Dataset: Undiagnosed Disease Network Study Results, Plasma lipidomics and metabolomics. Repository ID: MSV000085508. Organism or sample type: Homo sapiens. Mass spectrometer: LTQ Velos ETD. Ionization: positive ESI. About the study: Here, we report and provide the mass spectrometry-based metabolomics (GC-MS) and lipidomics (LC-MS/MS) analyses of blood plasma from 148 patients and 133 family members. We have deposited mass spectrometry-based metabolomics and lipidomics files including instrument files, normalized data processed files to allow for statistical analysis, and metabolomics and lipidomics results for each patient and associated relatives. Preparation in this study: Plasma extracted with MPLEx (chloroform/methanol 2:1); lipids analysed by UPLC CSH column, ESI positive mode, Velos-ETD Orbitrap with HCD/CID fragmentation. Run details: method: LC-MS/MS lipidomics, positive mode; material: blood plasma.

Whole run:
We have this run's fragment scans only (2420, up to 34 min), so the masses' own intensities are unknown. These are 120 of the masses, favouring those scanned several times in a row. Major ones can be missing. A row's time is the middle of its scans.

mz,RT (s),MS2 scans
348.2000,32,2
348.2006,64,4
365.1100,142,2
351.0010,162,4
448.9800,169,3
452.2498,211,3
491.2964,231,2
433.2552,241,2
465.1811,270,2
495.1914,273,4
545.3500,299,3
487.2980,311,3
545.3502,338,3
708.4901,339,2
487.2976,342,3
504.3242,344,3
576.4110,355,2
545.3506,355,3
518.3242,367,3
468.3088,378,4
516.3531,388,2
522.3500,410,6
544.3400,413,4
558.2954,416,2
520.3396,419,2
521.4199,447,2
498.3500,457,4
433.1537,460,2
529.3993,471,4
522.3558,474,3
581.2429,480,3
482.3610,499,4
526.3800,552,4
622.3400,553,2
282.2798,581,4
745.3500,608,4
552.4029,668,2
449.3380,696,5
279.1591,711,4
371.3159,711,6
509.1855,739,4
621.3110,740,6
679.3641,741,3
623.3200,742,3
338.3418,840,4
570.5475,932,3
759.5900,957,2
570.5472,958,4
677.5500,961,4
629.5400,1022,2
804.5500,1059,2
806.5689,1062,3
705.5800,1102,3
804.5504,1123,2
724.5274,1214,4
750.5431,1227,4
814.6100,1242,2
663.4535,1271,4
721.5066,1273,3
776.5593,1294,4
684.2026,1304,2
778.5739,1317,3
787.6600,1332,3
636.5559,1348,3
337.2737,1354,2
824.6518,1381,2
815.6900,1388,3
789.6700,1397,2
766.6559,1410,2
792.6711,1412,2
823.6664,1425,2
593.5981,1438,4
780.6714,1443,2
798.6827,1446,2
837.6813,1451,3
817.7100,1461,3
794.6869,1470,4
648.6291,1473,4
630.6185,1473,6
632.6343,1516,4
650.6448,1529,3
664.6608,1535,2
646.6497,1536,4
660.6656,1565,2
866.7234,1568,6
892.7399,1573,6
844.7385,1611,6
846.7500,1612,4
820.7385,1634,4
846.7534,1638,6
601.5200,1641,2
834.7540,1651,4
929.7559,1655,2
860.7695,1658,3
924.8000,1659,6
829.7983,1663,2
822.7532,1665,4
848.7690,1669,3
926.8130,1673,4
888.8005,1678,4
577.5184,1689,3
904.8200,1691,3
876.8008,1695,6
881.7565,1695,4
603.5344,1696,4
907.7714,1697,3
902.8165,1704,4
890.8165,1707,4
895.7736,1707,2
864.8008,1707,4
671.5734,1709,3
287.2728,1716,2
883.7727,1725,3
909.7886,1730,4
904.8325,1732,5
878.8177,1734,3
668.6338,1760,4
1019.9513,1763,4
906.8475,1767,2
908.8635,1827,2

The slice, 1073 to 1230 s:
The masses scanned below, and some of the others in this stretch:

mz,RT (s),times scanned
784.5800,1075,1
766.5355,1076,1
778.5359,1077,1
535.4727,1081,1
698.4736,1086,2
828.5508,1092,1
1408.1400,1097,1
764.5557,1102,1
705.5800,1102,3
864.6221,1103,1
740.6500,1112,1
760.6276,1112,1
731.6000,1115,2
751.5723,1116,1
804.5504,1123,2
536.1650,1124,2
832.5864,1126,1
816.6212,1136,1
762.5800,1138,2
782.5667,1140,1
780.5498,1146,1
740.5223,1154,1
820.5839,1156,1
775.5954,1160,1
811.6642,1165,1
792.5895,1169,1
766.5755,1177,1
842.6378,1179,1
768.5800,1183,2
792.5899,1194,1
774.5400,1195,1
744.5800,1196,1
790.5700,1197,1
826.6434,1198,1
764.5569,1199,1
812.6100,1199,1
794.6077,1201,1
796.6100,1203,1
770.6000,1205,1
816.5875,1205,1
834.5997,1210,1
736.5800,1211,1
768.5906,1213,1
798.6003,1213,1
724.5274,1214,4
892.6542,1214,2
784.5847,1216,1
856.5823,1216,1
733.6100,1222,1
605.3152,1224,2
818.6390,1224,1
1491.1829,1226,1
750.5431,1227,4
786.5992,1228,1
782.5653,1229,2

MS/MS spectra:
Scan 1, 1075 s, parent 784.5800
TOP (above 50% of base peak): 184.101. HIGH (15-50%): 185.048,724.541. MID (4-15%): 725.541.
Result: A weak lead: PC 36:3, C44H82NO8P, [M+H]+. A better scan would help confirm this.
Assigned peaks:
- m/z 185.048 C11H7NO2+•
- m/z 724.541 C42H77O7P+•

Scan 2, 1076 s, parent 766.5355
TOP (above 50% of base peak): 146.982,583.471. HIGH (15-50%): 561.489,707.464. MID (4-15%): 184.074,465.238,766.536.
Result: Likely formula C41H78NO8P ([M+Na]+, ion C41H78NNaO8P+). Likely class: Glycerophospholipids.
Assigned peaks:
- m/z 146.982 C2H5NaO4P+
- m/z 465.238 C23H39NaO6P+
- m/z 561.489 C36H65O4+
- m/z 707.464 C38H69NaO8P+ (loss of C3H9N)
- m/z 766.536 C41H78NNaO8P+ (precursor)

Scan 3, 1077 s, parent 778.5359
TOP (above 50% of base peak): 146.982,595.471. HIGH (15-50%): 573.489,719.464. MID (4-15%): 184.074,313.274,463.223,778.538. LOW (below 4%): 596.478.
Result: Tentative composition C42H78NNaO8P+.
Assigned peaks:
- m/z 146.982 C2H5NaO4P+
- m/z 313.274 C19H37O3+
- m/z 463.223 C23H37NaO6P+
- m/z 719.464 C39H69NaO8P+ (loss of C3H9N)
- m/z 778.538 C42H78NNaO8P+ (precursor)

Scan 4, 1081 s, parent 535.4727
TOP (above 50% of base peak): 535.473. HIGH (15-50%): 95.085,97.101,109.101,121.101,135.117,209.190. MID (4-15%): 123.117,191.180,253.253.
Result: The ion is C34H63O4+.
Assigned peaks:
- m/z 95.085 C7H11+
- m/z 97.101 C7H13+
- m/z 109.101 C8H13+
- m/z 121.101 C9H13+
- m/z 123.117 C9H15+
- m/z 135.117 C10H15+
- m/z 191.180 C14H23+
- m/z 209.190 C14H25O+
- m/z 253.253 C17H33O+
- m/z 535.473 C34H63O4+ (precursor)

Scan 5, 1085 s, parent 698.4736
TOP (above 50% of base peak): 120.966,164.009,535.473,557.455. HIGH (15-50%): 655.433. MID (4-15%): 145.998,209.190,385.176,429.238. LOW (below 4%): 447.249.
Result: Likely formula C36H70NO8P ([M+Na]+, ion C36H70NNaO8P+).
Assigned peaks:
- m/z 145.998 C2H6NNaO3P+
- m/z 164.009 C2H8NNaO4P+
- m/z 209.190 C14H25O+
- m/z 385.176 C17H31NaO6P+
- m/z 429.238 C20H39NaO6P+
- m/z 557.455 C34H62NaO4+
- m/z 655.433 C34H65NaO8P+ (loss of C2H5N)

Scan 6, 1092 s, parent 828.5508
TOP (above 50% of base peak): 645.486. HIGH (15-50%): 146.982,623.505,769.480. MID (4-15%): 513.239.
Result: Likely formula C46H80NO8P ([M+Na]+, ion C46H80NNaO8P+).
Assigned peaks:
- m/z 146.982 C2H5NaO4P+
- m/z 513.239 C27H39NaO6P+
- m/z 769.480 C43H71NaO8P+ (loss of C3H9N)

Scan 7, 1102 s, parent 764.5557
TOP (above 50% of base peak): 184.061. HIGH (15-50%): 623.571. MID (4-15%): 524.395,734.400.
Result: Tentative composition C44H79NO7P+. A better scan would help confirm this.
Assigned peaks:
- m/z 184.061 C8H10NO4+

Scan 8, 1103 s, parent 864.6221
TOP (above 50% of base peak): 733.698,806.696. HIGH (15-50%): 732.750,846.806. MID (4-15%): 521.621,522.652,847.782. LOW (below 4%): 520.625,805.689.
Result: Tentative composition C46H88NO13+. What was isolated is the M+2 isotope of that ion.

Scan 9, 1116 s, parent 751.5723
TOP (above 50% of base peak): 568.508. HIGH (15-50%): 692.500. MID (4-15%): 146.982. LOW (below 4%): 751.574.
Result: [M+Na]+ of SM 36:2;O2, C41H81N2O6P.
Assigned peaks:
- m/z 146.982 C2H5NaO4P+
- m/z 692.500 C38H72NNaO6P+ (loss of C3H9N)
- m/z 751.574 C41H81N2NaO6P+ (precursor)

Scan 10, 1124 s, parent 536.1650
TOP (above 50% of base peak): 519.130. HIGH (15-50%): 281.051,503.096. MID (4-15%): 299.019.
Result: Likely siloxane background ion. A better scan would help confirm this.

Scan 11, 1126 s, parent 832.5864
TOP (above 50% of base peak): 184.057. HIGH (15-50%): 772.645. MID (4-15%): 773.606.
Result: Tentative composition C48H83NO8P+. A better scan would help confirm this.

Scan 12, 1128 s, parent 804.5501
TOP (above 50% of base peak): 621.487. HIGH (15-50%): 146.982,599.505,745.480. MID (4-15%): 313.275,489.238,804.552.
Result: Likely formula C44H80NO8P ([M+Na]+, ion C44H80NNaO8P+).
Assigned peaks:
- m/z 146.982 C2H5NaO4P+
- m/z 313.275 C19H37O3+
- m/z 489.238 C25H39NaO6P+
- m/z 745.480 C41H71NaO8P+ (loss of C3H9N)
- m/z 804.552 C44H80NNaO8P+ (precursor)

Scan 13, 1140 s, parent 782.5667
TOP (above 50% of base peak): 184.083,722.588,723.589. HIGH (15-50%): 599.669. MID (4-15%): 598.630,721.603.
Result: Tentative composition C44H81NO8P+.

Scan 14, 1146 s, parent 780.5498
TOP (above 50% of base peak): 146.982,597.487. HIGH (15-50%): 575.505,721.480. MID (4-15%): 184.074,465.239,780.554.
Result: Likely formula C42H80NO8P ([M+Na]+, ion C42H80NNaO8P+). Likely class: Glycerophospholipids.
Assigned peaks:
- m/z 146.982 C2H5NaO4P+
- m/z 465.239 C23H39NaO6P+
- m/z 575.505 C37H67O4+
- m/z 721.480 C39H71NaO8P+ (loss of C3H9N)
- m/z 780.554 C42H80NNaO8P+ (precursor)

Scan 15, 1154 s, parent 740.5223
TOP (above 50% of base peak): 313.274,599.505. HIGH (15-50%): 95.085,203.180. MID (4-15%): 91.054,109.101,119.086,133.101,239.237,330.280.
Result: Level 3: PE 36:4 | C41H74NO8P | [M+H]+. Sum composition; the individual chains are not resolved.
Assigned peaks:
- m/z 91.054 C7H7+
- m/z 95.085 C7H11+
- m/z 109.101 C8H13+
- m/z 119.086 C9H11+
- m/z 133.101 C10H13+
- m/z 203.180 C15H23+
- m/z 239.237 C16H31O+
- m/z 313.274 C19H37O3+
- m/z 330.280 C22H36NO+
- m/z 599.505 C39H67O4+

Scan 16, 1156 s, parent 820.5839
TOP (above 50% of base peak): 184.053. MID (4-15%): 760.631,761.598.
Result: Tentative composition C47H83NO8P+.

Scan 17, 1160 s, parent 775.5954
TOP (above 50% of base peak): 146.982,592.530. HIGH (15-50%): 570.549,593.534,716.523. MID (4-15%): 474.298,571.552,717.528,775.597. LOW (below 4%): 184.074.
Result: Tentative composition C42H84N2O8P+. A better scan would help confirm this.
Assigned peaks:
- m/z 474.298 C24H45NO6P+
- m/z 592.530 C37H70NO4+
- m/z 716.523 C39H75NO8P+ (loss of C3H9N)
- m/z 775.597 C42H84N2O8P+ (precursor)

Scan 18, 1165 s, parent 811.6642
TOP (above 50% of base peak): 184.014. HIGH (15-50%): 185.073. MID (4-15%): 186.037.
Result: A weak lead: SM 42:3;O2, C47H91N2O6P, [M+H]+. A better scan would help confirm this.

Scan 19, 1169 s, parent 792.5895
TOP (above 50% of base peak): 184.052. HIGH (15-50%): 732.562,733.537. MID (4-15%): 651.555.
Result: Tentative composition C46H83NO7P+. A better scan would help confirm this.
Assigned peaks:
- m/z 733.537 C43H76NO6P+•

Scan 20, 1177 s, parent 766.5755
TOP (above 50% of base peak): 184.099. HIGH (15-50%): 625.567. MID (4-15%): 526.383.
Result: Tentative composition C44H81NO7P+. A better scan would help confirm this. Some main peaks are unassigned, so the spectrum may be mixed.

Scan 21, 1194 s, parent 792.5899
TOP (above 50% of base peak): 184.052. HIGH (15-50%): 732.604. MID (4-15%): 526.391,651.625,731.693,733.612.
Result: Tentative composition C46H83NO7P+.
Assigned peaks:
- m/z 526.391 C33H52NO4+

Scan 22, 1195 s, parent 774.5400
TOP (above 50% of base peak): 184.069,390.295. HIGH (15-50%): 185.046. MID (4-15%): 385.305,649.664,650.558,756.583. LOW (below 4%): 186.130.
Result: Tentative composition C45H77NO7P+.

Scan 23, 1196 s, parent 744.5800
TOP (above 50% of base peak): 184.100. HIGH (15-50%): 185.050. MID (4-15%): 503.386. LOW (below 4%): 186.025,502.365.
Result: Tentative composition C42H81NO7P+. What was isolated is the M+2 isotope of that ion.

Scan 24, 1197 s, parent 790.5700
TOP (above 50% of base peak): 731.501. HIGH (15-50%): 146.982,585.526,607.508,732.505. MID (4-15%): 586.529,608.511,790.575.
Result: Likely formula C44H82NO7P ([M+Na]+, ion C44H82NNaO7P+).
Assigned peaks:
- m/z 146.982 C2H5NaO4P+
- m/z 585.526 C39H69O3+
- m/z 731.501 C41H73NaO7P+ (loss of C3H9N)
- m/z 790.575 C44H82NNaO7P+ (precursor)

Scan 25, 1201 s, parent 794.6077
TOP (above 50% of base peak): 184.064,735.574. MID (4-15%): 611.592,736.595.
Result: Tentative composition C46H85NO7P+. A better scan would help confirm this.

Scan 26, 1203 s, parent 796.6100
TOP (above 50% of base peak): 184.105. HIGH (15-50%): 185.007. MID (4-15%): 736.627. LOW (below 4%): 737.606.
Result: Tentative composition C46H85NO7P+. What was isolated is the M+2 isotope of that ion.

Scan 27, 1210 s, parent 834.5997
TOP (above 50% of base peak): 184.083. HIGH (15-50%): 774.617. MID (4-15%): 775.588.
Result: Tentative composition C48H85NO8P+. A better scan would help confirm this.

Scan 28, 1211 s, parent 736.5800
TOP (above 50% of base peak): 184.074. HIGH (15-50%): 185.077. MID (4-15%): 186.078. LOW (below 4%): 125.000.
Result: A weak lead: PC O-32:0;O, C40H82NO8P, [M+H]+.
Assigned peaks:
- m/z 184.074 C5H15NO4P+

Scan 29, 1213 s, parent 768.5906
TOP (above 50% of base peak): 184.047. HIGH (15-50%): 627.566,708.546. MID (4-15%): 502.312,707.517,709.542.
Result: Tentative composition C44H83NO7P+. A better scan would help confirm this. Some main peaks are unassigned, so the spectrum may be mixed.

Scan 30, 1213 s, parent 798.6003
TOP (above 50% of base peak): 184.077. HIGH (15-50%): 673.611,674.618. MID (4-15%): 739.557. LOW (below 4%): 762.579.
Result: Likely formula C45H84NO8P ([M+H]+, ion C45H85NO8P+).
Assigned peaks:
- m/z 184.077 C12H10NO+
- m/z 673.611 C44H81O4+
- m/z 674.618 C44H82O4+•

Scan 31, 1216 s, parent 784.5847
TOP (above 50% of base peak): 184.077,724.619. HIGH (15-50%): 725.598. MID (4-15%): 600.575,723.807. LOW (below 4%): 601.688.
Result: Tentative composition C44H83NO8P+. A better scan would help confirm this.

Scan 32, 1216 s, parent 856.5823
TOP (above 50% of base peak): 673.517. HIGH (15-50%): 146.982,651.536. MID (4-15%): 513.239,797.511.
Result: A weak lead: PC 40:6, C48H84NO8P, [M+Na]+.
Assigned peaks:
- m/z 146.982 C2H5NaO4P+
- m/z 513.239 C27H39NaO6P+
- m/z 797.511 C45H75NaO8P+ (loss of C3H9N)

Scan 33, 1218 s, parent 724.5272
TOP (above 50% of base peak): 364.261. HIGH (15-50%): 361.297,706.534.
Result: Tentative composition C41H75NO7P+.
Assigned peaks:
- m/z 364.261 C18H39NO4P+

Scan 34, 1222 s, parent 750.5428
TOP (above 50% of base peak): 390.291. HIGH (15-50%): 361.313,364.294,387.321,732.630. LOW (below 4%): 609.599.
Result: Tentative composition C43H77NO7P+. A better scan would help confirm this.

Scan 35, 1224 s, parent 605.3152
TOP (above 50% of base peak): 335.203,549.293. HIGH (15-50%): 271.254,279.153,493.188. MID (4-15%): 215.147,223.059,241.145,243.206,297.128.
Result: The ion is C33H51O6P2+. A better scan would help confirm this.

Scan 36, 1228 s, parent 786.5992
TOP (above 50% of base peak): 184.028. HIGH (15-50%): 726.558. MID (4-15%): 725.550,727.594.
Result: Tentative composition C44H85NO8P+.
Assigned peaks:
- m/z 184.028 C8H9O3P+•
- m/z 725.550 C42H78O7P+ (loss of C2H7NO)
- m/z 726.558 C42H79O7P+•

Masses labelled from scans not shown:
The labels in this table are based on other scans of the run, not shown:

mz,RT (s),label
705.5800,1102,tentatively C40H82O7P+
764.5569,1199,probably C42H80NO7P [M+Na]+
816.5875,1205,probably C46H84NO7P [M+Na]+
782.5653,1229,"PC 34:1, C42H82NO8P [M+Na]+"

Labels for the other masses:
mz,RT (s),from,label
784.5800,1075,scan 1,"tentatively PC 36:3, C44H82NO8P [M+H]+"
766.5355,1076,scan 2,probably C41H78NO8P [M+Na]+
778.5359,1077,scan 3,tentatively C42H78NNaO8P+
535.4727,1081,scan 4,C34H63O4+
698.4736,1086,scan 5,probably C36H70NO8P [M+Na]+
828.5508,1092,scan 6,probably C46H80NO8P [M+Na]+
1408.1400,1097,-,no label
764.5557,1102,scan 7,tentatively C44H79NO7P+
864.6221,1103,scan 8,perhaps an isotope peak of C46H88NO13+
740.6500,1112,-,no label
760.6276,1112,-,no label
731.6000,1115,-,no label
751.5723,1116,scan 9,"SM 36:2;O2, C41H81N2O6P [M+Na]+"
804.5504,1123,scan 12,probably C44H80NO8P [M+Na]+
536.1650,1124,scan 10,probably a siloxane background ion
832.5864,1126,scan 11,tentatively C48H83NO8P+
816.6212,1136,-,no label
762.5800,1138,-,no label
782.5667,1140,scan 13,tentatively C44H81NO8P+
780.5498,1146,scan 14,probably C42H80NO8P [M+Na]+
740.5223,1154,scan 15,"PE 36:4, C41H74NO8P [M+H]+"
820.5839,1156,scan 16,tentatively C47H83NO8P+
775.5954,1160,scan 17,tentatively C42H84N2O8P+
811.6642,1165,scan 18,"tentatively SM 42:3;O2, C47H91N2O6P [M+H]+"
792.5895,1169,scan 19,tentatively C46H83NO7P+
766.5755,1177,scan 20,tentatively C44H81NO7P+ (the spectrum may be mixed)
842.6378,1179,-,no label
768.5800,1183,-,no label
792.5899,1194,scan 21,tentatively C46H83NO7P+
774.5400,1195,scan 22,tentatively C45H77NO7P+
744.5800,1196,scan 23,perhaps an isotope peak of C42H81NO7P+
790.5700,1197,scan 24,probably C44H82NO7P [M+Na]+
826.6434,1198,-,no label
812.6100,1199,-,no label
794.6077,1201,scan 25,tentatively C46H85NO7P+
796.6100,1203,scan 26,perhaps an isotope peak of C46H85NO7P+
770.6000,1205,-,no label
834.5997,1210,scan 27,tentatively C48H85NO8P+
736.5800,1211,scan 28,"tentatively PC O-32:0;O, C40H82NO8P [M+H]+"
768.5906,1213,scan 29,tentatively C44H83NO7P+ (the spectrum may be mixed)
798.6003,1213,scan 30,probably C45H84NO8P [M+H]+
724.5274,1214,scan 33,tentatively C41H75NO7P+
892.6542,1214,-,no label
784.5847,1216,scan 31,tentatively C44H83NO8P+
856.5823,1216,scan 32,"tentatively PC 40:6, C48H84NO8P [M+Na]+"
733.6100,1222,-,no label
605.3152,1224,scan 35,probably C33H51O6P2+
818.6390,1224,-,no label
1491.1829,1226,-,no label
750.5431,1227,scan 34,tentatively C43H77NO7P+
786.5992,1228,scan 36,tentatively C44H85NO8P+